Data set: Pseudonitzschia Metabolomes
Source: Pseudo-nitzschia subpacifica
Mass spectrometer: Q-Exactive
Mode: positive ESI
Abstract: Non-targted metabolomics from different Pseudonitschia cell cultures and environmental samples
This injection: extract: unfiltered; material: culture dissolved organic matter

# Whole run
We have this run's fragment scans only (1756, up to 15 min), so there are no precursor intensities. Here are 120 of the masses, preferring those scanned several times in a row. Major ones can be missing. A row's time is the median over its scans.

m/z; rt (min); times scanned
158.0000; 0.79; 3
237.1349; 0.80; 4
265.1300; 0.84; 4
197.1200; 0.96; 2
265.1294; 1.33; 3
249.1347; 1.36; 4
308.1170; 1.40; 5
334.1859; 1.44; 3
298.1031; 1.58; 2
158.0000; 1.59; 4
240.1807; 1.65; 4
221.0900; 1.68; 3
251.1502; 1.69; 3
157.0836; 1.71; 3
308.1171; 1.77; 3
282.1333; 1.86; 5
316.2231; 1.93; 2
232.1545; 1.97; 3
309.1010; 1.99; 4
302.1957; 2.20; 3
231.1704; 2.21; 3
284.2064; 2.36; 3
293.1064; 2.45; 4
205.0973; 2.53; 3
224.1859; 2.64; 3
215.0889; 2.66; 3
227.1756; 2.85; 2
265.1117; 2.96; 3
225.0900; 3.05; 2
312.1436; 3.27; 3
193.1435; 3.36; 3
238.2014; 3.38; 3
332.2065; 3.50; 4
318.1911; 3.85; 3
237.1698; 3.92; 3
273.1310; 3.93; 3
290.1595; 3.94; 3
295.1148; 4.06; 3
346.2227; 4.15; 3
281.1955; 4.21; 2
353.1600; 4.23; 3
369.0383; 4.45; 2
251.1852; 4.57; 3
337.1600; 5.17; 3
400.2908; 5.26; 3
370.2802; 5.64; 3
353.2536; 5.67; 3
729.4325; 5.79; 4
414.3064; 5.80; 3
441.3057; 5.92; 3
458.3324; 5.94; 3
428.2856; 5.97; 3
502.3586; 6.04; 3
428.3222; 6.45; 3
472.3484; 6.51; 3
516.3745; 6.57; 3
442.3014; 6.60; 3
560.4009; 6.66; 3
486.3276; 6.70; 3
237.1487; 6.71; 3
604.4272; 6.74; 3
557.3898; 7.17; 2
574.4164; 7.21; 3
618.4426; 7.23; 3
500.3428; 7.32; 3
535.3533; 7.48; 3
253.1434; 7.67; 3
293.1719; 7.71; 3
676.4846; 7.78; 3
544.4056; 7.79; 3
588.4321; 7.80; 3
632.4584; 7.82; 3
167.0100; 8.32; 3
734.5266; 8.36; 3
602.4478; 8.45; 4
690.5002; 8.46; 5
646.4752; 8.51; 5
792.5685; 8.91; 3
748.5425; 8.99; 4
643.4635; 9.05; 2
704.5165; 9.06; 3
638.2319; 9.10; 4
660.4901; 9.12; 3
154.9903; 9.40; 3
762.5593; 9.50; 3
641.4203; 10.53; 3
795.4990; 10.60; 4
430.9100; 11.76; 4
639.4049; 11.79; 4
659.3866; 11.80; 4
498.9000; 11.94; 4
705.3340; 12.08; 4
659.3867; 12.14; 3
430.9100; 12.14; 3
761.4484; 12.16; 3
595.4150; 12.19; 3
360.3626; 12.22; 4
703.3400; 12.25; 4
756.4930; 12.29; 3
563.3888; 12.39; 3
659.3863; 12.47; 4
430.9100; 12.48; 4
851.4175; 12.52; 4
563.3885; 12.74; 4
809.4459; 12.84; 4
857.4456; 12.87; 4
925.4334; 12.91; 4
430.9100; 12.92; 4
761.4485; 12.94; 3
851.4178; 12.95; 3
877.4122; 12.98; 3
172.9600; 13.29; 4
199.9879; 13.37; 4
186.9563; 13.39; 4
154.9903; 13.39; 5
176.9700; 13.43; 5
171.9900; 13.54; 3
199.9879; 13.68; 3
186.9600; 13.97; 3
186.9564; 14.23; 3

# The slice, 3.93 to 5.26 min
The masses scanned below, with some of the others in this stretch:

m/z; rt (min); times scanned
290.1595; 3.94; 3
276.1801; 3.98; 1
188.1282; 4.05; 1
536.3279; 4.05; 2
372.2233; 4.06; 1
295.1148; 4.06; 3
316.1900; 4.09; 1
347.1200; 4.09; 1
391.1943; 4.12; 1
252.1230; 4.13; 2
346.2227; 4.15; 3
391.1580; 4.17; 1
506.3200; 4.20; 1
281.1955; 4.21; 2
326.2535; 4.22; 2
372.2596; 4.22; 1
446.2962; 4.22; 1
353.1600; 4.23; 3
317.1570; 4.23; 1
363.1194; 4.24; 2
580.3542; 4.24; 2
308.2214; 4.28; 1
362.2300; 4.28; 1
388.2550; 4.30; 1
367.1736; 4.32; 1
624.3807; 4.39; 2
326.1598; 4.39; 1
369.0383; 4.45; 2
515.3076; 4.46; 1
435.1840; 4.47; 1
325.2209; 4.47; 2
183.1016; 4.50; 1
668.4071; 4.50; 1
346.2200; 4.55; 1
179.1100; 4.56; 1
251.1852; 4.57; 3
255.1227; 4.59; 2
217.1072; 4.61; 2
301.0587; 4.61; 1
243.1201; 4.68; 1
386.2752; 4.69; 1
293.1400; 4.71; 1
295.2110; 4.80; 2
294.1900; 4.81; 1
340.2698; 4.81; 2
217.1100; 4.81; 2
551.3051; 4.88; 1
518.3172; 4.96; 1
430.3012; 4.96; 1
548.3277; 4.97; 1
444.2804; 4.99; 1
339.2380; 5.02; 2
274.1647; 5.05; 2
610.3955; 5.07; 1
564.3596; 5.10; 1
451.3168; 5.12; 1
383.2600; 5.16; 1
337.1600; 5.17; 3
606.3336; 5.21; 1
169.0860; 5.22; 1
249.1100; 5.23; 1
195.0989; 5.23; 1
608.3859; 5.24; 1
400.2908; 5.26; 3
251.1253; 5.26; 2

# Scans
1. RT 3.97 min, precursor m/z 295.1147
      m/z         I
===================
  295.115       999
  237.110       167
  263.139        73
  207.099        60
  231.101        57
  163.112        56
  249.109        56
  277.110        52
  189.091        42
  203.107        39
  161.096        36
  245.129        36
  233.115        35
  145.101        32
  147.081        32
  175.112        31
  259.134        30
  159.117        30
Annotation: Ion formula probably C13H20NaO6+. This scan alone may not settle the call. Confidence 0.77.
Annotated peaks: 295.115 C13H20NaO6+ precursor; 237.110 C11H18NaO4+; 233.115 C12H18NaO3+; 207.099 C10H16NaO3+; 203.107 C13H15O2+; 189.091 C12H13O2+; 175.112 C12H15O+; 163.112 C11H15O+; 161.096 C11H13O+; 159.117 C12H15+; 147.081 C10H11O+; 145.101 C11H13+

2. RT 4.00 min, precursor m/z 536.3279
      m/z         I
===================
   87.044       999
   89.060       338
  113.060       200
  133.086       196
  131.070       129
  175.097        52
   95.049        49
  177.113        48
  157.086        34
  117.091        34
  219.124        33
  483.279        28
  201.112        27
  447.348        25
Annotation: Ion C22H50NO13+, likely [M+NH4]+ of C22H46O13; structure open. Confidence 0.84. Class: Organooxygen compounds.
Annotated peaks: 177.113 C8H17O4+; 175.097 C8H15O4+; 133.086 C6H13O3+; 131.070 C6H11O3+; 113.060 C6H9O2+; 95.049 C6H7O+; 89.060 C4H9O2+; 87.044 C4H7O2+

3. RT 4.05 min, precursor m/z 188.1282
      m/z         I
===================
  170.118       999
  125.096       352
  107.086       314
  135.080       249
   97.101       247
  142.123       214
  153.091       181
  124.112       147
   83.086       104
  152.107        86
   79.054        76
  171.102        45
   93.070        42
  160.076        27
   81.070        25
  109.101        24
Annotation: Tentatively 9-amino-9-oxononanoic acid, NC(=O)CCCCCCCC(=O)O (C9H17NO3, [M+H]+). Confidence 0.53.
Possible structures for C9H17NO3 [M+H]+ (probability): 9-amino-9-oxononanoic acid, NC(=O)CCCCCCCC(=O)O, p=53%; 8-amino-7-oxononanoic acid, CC(N)C(=O)CCCCCC(=O)O, p=7%; 8-amino-2-methyl-8-oxooctanoic acid, CC(CCCCCC(N)=O)C(=O)O, p=5%; something else, p=35%
Annotated peaks: 171.102 C9H15O3+; 170.118 C9H16NO2+; 153.091 C9H13O2+; 152.107 C9H14NO+; 142.123 C8H16NO+; 135.080 C9H11O+; 125.096 C8H13O+; 124.112 C8H14N+; 107.086 C8H11+; 97.101 C7H13+; 93.070 C7H9+; 83.086 C6H11+; 79.054 C6H7+

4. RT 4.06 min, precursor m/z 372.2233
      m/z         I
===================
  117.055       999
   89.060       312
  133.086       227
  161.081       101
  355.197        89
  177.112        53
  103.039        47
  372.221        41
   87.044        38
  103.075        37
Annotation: Likely COC(=O)COCCOCCOCCOCCOCCOCCO (C15H30O9, [M+NH4]+). Confidence 0.73. Class: Carboxylic acids and derivatives.
Possible structures for C15H30O9 [M+NH4]+ (probability): COC(=O)COCCOCCOCCOCCOCCOCCO, p=73%; O=C(O)CCOCCOCCOCCOCCOCCOCCO, p=5%; something else, p=22%
Annotated peaks: 372.221 C15H34NO9+ precursor; 355.197 C15H31O9+; 177.112 C8H17O4+ (piece *CCOCCOCCOCCO); 161.081 C7H13O4+; 133.086 C6H13O3+ (piece *CCOCCOCCO); 117.055 C5H9O3+; 103.039 C4H7O3+; 89.060 C4H9O2+ (piece *CCOCCO)

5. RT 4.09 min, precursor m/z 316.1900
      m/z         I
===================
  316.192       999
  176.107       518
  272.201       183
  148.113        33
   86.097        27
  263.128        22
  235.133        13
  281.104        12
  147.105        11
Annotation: Ion formula probably C19H26NO3+. Confidence 0.81.
Annotated peaks: 316.192 C19H26NO3+ precursor; 272.201 C18H26NO+; 176.107 C11H14NO+; 148.113 C10H14N+; 86.097 C5H12N+

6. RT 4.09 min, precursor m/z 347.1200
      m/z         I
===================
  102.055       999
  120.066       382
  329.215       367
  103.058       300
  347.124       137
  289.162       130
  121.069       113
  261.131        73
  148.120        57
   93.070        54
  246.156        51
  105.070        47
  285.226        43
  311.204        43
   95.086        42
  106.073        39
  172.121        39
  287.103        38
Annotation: Fragments with one fitting formula: 120.066 C4H10NO3+, 102.055 C4H8NO2+, 93.070 C7H9+. Formula: undetermined. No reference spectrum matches.

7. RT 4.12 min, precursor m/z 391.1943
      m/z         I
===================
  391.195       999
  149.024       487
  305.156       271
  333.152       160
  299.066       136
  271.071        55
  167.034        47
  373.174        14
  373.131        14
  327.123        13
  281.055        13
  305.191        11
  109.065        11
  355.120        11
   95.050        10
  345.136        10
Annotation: Ion formula probably C16H32NaO9+. Confidence 0.61.
Possible structures for C16H32O9 [M+Na]+ (probability): O=C(O)CCCOCCOCCOCCOCCOCCOCCO (in silico), p=13%; something else, p=87%
Annotated peaks: 391.195 C16H32NaO9+ precursor; 333.152 C13H26NaO8+; 305.156 C12H26NaO7+; 167.034 C8H7O4+; 149.024 C8H5O3+

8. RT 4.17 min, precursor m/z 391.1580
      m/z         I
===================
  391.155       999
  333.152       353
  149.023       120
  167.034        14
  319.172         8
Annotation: Ion C15H28NaO10+, likely [M+Na]+ of C15H28O10; structure open. This scan alone may not settle the call. Confidence 0.70.
Possible structures for C15H28O10 [M+Na]+ (probability): COC(=O)COCCOCCOCCOCCOCCOCC(=O)O, p=28%; something else, p=72%
Annotated peaks: 391.155 C15H28NaO10+ precursor; 333.152 C13H26NaO8+; 167.034 C8H7O4+; 149.023 C8H5O3+

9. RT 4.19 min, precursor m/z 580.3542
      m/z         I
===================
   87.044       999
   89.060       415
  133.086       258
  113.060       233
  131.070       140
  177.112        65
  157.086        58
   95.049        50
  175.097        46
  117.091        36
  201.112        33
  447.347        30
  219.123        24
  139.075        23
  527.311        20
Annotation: Ion formula probably C24H54NO14+. Confidence 0.66. Class: Organooxygen compounds.
Possible structures for C24H50O14 [M+NH4]+ (probability): OCCOCCOCCOCCOCCOCCOCCOCCOCCOCCOCCOCCOO, p=20%; OCCOCCOCCOCCOCCOCCOOCCOCCOCCOCCOCCOCCO, p=4%; something else, p=76%
Annotated peaks: 177.112 C8H17O4+; 175.097 C8H15O4+; 157.086 C8H13O3+; 133.086 C6H13O3+; 131.070 C6H11O3+; 113.060 C6H9O2+; 95.049 C6H7O+; 89.060 C4H9O2+; 87.044 C4H7O2+

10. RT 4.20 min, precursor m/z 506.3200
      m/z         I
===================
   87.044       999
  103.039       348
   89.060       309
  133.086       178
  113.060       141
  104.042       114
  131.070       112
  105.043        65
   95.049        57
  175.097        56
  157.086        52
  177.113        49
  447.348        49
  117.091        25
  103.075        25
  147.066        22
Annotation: Fragments with one fitting formula: 157.086 C8H13O3+, 133.086 C6H13O3+, 131.070 C6H11O3+, 113.060 C6H9O2+, 103.039 C4H7O3+, 95.049 C6H7O+, 89.060 C4H9O2+, 87.044 C4H7O2+. Possible markers: 133.086 (polyethylene glycol unit), 89.060 (polyethylene glycol unit). Formula: undetermined. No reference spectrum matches.

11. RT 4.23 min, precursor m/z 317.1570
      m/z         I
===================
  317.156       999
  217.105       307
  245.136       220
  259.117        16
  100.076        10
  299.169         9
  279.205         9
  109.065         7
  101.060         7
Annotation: Ion C13H26NaO7+, likely [M+Na]+ of C13H26O7; structure open. Confidence 0.89.
Possible structures for C13H26O7 [M+Na]+ (probability): CCOCCOCCOCCOCCOCCC(=O)O, p=22%; CCOC(=O)CCOCCOCCOCCOCCO, p=4%; something else, p=74%
Annotated peaks: 317.156 C13H26NaO7+ precursor; 245.136 C10H22NaO5+; 217.105 C8H18NaO5+

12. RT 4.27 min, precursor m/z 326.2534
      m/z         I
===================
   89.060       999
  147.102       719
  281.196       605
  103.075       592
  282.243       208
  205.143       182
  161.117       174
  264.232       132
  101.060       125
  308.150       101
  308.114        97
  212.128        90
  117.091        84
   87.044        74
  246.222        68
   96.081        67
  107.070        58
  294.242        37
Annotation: Ion formula probably C15H36NO6+. Confidence 0.59.
Annotated peaks: 281.196 C13H29O6+; 161.117 C8H17O3+; 147.102 C7H15O3+; 117.091 C6H13O2+; 107.070 C4H11O3+; 103.075 C5H11O2+; 101.060 C5H9O2+; 89.060 C4H9O2+; 87.044 C4H7O2+

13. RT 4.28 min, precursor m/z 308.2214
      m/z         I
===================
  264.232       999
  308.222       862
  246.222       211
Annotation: Ion formula probably C18H30NO3+. This ion alone may not settle the call. Confidence 0.50.
Annotated peaks: 308.222 C18H30NO3+ precursor; 264.232 C17H30NO+; 246.222 C17H28N+

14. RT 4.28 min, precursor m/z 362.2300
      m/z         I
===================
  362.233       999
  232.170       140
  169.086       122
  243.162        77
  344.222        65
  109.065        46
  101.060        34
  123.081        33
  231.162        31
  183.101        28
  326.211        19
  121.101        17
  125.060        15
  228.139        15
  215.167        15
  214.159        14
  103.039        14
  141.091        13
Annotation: Fragments with one fitting formula: 141.091 C8H13O2+, 125.060 C7H9O2+, 123.081 C8H11O+, 121.101 C9H13+, 109.065 C7H9O+, 103.039 C4H7O3+, 101.060 C5H9O2+. Tentative formulas, best first: C19H33NNaO4+ 0.39. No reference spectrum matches.

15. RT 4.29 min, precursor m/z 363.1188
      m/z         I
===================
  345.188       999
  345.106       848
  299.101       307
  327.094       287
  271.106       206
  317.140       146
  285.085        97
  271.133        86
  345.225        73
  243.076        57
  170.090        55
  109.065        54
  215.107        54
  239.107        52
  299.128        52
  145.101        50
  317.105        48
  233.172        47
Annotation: The ion is C17H19N2O7+. This scan alone may not settle the call.

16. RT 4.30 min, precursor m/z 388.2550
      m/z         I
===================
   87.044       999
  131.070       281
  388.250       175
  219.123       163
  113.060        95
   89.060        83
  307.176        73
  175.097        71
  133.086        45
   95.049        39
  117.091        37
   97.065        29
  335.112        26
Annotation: Tentatively Octaethylene glycol, OCCOCCOCCOCCOCCOCCOCCOCCO (C16H34O9, [M+NH4]+). Confidence 0.59. Class: Organooxygen compounds.
Possible structures for C16H34O9 [M+NH4]+ (probability): Octaethylene glycol, OCCOCCOCCOCCOCCOCCOCCOCCO, p=59%; something else, p=41%
Annotated peaks: 388.250 C16H38NO9+ precursor; 307.176 C14H27O7+; 175.097 C8H15O4+; 133.086 C6H13O3+; 131.070 C6H11O3+; 113.060 C6H9O2+; 89.060 C4H9O2+; 87.044 C4H7O2+

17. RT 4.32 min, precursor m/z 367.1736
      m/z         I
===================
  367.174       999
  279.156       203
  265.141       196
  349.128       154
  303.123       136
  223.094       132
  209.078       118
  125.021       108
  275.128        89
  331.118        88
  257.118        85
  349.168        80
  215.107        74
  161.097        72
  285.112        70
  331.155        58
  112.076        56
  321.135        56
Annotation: Fragments with one fitting formula: 112.076 C6H10NO+. Formula: undetermined. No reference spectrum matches.

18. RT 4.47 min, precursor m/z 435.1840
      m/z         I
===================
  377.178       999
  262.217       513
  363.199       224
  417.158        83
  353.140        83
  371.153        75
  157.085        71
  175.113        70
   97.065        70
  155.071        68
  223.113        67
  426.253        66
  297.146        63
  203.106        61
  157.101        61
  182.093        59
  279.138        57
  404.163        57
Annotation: Fragments with one fitting formula: 155.071 C8H11O3+, 97.065 C6H9O+. Formula: undetermined. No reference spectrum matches.

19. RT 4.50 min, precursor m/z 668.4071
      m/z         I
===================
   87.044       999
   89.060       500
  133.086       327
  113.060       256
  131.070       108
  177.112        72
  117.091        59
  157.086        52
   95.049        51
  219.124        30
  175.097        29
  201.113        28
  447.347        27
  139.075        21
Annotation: Fragments with one fitting formula: 157.086 C8H13O3+, 133.086 C6H13O3+, 131.070 C6H11O3+, 117.091 C6H13O2+, 113.060 C6H9O2+, 95.049 C6H7O+, 89.060 C4H9O2+, 87.044 C4H7O2+. Possible markers: 133.086 (polyethylene glycol unit), 89.060 (polyethylene glycol unit). Formula: undetermined. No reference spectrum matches.

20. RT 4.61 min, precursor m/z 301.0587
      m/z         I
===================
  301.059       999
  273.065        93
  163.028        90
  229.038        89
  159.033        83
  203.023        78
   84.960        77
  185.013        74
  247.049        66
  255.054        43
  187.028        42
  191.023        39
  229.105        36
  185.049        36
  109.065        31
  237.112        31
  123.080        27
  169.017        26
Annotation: Likely metal adduct ion. Confidence 0.79.

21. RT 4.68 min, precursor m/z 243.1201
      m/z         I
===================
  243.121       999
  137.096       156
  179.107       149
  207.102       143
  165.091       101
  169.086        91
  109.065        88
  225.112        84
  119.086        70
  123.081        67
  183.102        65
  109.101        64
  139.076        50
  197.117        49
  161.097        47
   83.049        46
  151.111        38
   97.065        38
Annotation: Ion C10H20NaO5+, likely [M+Na]+ of C10H20O5; structure open. This ion alone may not settle the call. Confidence 0.74.
Annotated peaks: 243.121 C10H20NaO5+ precursor; 183.102 C10H15O3+; 169.086 C9H13O3+; 165.091 C10H13O2+; 151.111 C10H15O+; 139.076 C8H11O2+; 137.096 C9H13O+; 123.081 C8H11O+; 119.086 C9H11+; 109.101 C8H13+; 109.065 C7H9O+; 97.065 C6H9O+; 83.049 C5H7O+

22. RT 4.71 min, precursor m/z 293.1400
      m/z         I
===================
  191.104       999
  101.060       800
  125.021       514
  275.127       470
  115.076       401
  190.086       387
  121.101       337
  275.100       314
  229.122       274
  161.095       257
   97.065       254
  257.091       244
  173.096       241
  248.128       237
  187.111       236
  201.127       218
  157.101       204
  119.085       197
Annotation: Fragments with one fitting formula: 157.101 C12H13+, 121.101 C9H13+, 119.085 C9H11+, 115.076 C6H11O2+, 101.060 C5H9O2+, 97.065 C6H9O+. Formula: undetermined. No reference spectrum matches.

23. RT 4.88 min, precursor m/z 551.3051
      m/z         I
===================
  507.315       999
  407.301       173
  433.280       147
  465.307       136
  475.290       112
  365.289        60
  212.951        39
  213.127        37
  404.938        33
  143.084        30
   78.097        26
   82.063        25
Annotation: Ion C25H44N4NaO8+, likely [M+Na]+ of C25H44N4O8; structure open. This ion alone may not settle the call. Confidence 0.87.
Annotated peaks: 507.315 C24H44N4NaO6+; 475.290 C23H40N4NaO5+; 465.307 C24H41N4O5+

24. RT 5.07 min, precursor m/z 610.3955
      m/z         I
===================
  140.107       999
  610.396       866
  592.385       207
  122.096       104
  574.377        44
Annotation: Ion formula probably C33H56NO9+. Confidence 0.58.
Annotated peaks: 610.396 C33H56NO9+ precursor; 592.385 C33H54NO8+; 140.107 C8H14NO+; 122.096 C8H12N+

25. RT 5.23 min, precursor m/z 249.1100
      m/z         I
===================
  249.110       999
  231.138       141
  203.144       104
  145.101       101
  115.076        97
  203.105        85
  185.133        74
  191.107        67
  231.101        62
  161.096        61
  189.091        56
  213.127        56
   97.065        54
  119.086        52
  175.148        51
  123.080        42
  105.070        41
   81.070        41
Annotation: Ion C12H18NaO4+, likely [M+Na]+ of C12H18O4; structure open. This ion alone may not settle the call. Confidence 0.70.
Annotated peaks: 249.110 C12H18NaO4+ precursor; 203.105 C11H16NaO2+; 191.107 C12H15O2+; 189.091 C12H13O2+; 161.096 C11H13O+; 145.101 C11H13+; 123.080 C8H11O+; 119.086 C9H11+; 115.076 C6H11O2+; 105.070 C8H9+; 97.065 C6H9O+; 81.070 C6H9+

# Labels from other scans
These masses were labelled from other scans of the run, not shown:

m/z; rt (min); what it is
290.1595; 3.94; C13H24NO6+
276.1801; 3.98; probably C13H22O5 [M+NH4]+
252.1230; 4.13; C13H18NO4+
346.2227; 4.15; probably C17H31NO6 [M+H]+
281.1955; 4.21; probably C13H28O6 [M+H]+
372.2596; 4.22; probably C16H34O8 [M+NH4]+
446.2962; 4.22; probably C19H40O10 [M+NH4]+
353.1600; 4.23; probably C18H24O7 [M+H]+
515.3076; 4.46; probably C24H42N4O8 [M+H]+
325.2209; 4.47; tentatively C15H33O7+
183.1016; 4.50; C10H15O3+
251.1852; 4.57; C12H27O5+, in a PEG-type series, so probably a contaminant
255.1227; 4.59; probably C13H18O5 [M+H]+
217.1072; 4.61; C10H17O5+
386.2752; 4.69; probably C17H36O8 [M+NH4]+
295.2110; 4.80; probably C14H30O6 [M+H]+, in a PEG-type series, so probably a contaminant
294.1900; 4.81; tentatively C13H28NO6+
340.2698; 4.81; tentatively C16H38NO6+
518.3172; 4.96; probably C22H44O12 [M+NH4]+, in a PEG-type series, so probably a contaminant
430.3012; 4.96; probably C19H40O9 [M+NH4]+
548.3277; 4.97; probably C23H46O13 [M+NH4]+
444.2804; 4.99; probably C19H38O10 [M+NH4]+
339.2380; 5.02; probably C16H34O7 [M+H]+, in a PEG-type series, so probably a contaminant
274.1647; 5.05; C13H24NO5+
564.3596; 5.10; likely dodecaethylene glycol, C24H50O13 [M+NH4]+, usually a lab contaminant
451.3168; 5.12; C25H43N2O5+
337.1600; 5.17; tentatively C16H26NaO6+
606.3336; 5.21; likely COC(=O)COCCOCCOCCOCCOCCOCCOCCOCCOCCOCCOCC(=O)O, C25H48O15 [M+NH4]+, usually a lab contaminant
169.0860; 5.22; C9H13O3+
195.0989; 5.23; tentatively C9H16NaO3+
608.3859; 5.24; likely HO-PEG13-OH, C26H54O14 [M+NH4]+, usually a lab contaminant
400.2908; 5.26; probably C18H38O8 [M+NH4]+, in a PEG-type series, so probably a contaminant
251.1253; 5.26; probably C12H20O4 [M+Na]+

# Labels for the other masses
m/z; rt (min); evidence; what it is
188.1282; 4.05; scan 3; tentatively 9-amino-9-oxononanoic acid, C9H17NO3 [M+H]+
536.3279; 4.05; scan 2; probably C22H46O13 [M+NH4]+, in a PEG-type series, so probably a contaminant
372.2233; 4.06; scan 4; likely COC(=O)COCCOCCOCCOCCOCCOCCO, C15H30O9 [M+NH4]+, usually a lab contaminant
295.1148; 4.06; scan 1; tentatively C13H20NaO6+
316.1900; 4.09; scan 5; tentatively C19H26NO3+
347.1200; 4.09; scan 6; unlabelled
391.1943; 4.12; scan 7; tentatively C16H32NaO9+
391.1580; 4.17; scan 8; probably C15H28O10 [M+Na]+
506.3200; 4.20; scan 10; unlabelled
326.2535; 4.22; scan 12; tentatively C15H36NO6+
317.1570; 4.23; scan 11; probably C13H26O7 [M+Na]+, in a PEG-type series, so probably a contaminant
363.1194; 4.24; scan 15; probably C17H19N2O7+
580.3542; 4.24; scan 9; tentatively C24H54NO14+, in a PEG-type series, so probably a contaminant
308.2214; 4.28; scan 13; tentatively C18H30NO3+
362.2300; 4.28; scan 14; unlabelled
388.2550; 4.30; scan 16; tentatively Octaethylene glycol, C16H34O9 [M+NH4]+, usually a lab contaminant
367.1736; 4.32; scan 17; unlabelled
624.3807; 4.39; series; likely an ethoxylated polymer, in a series with steps of C2H4O
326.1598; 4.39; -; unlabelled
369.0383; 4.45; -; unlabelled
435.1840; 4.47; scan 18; unlabelled
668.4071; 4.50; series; likely an ethoxylated polymer, in a series with steps of C2H4O
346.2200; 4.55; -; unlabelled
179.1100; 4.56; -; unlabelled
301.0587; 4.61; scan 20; probably a metal adduct ion
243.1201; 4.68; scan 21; probably C10H20O5 [M+Na]+
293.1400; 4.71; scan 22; unlabelled
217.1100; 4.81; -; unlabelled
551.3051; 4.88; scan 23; probably C25H44N4O8 [M+Na]+
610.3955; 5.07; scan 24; tentatively C33H56NO9+
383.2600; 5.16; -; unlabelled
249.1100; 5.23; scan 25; probably C12H18O4 [M+Na]+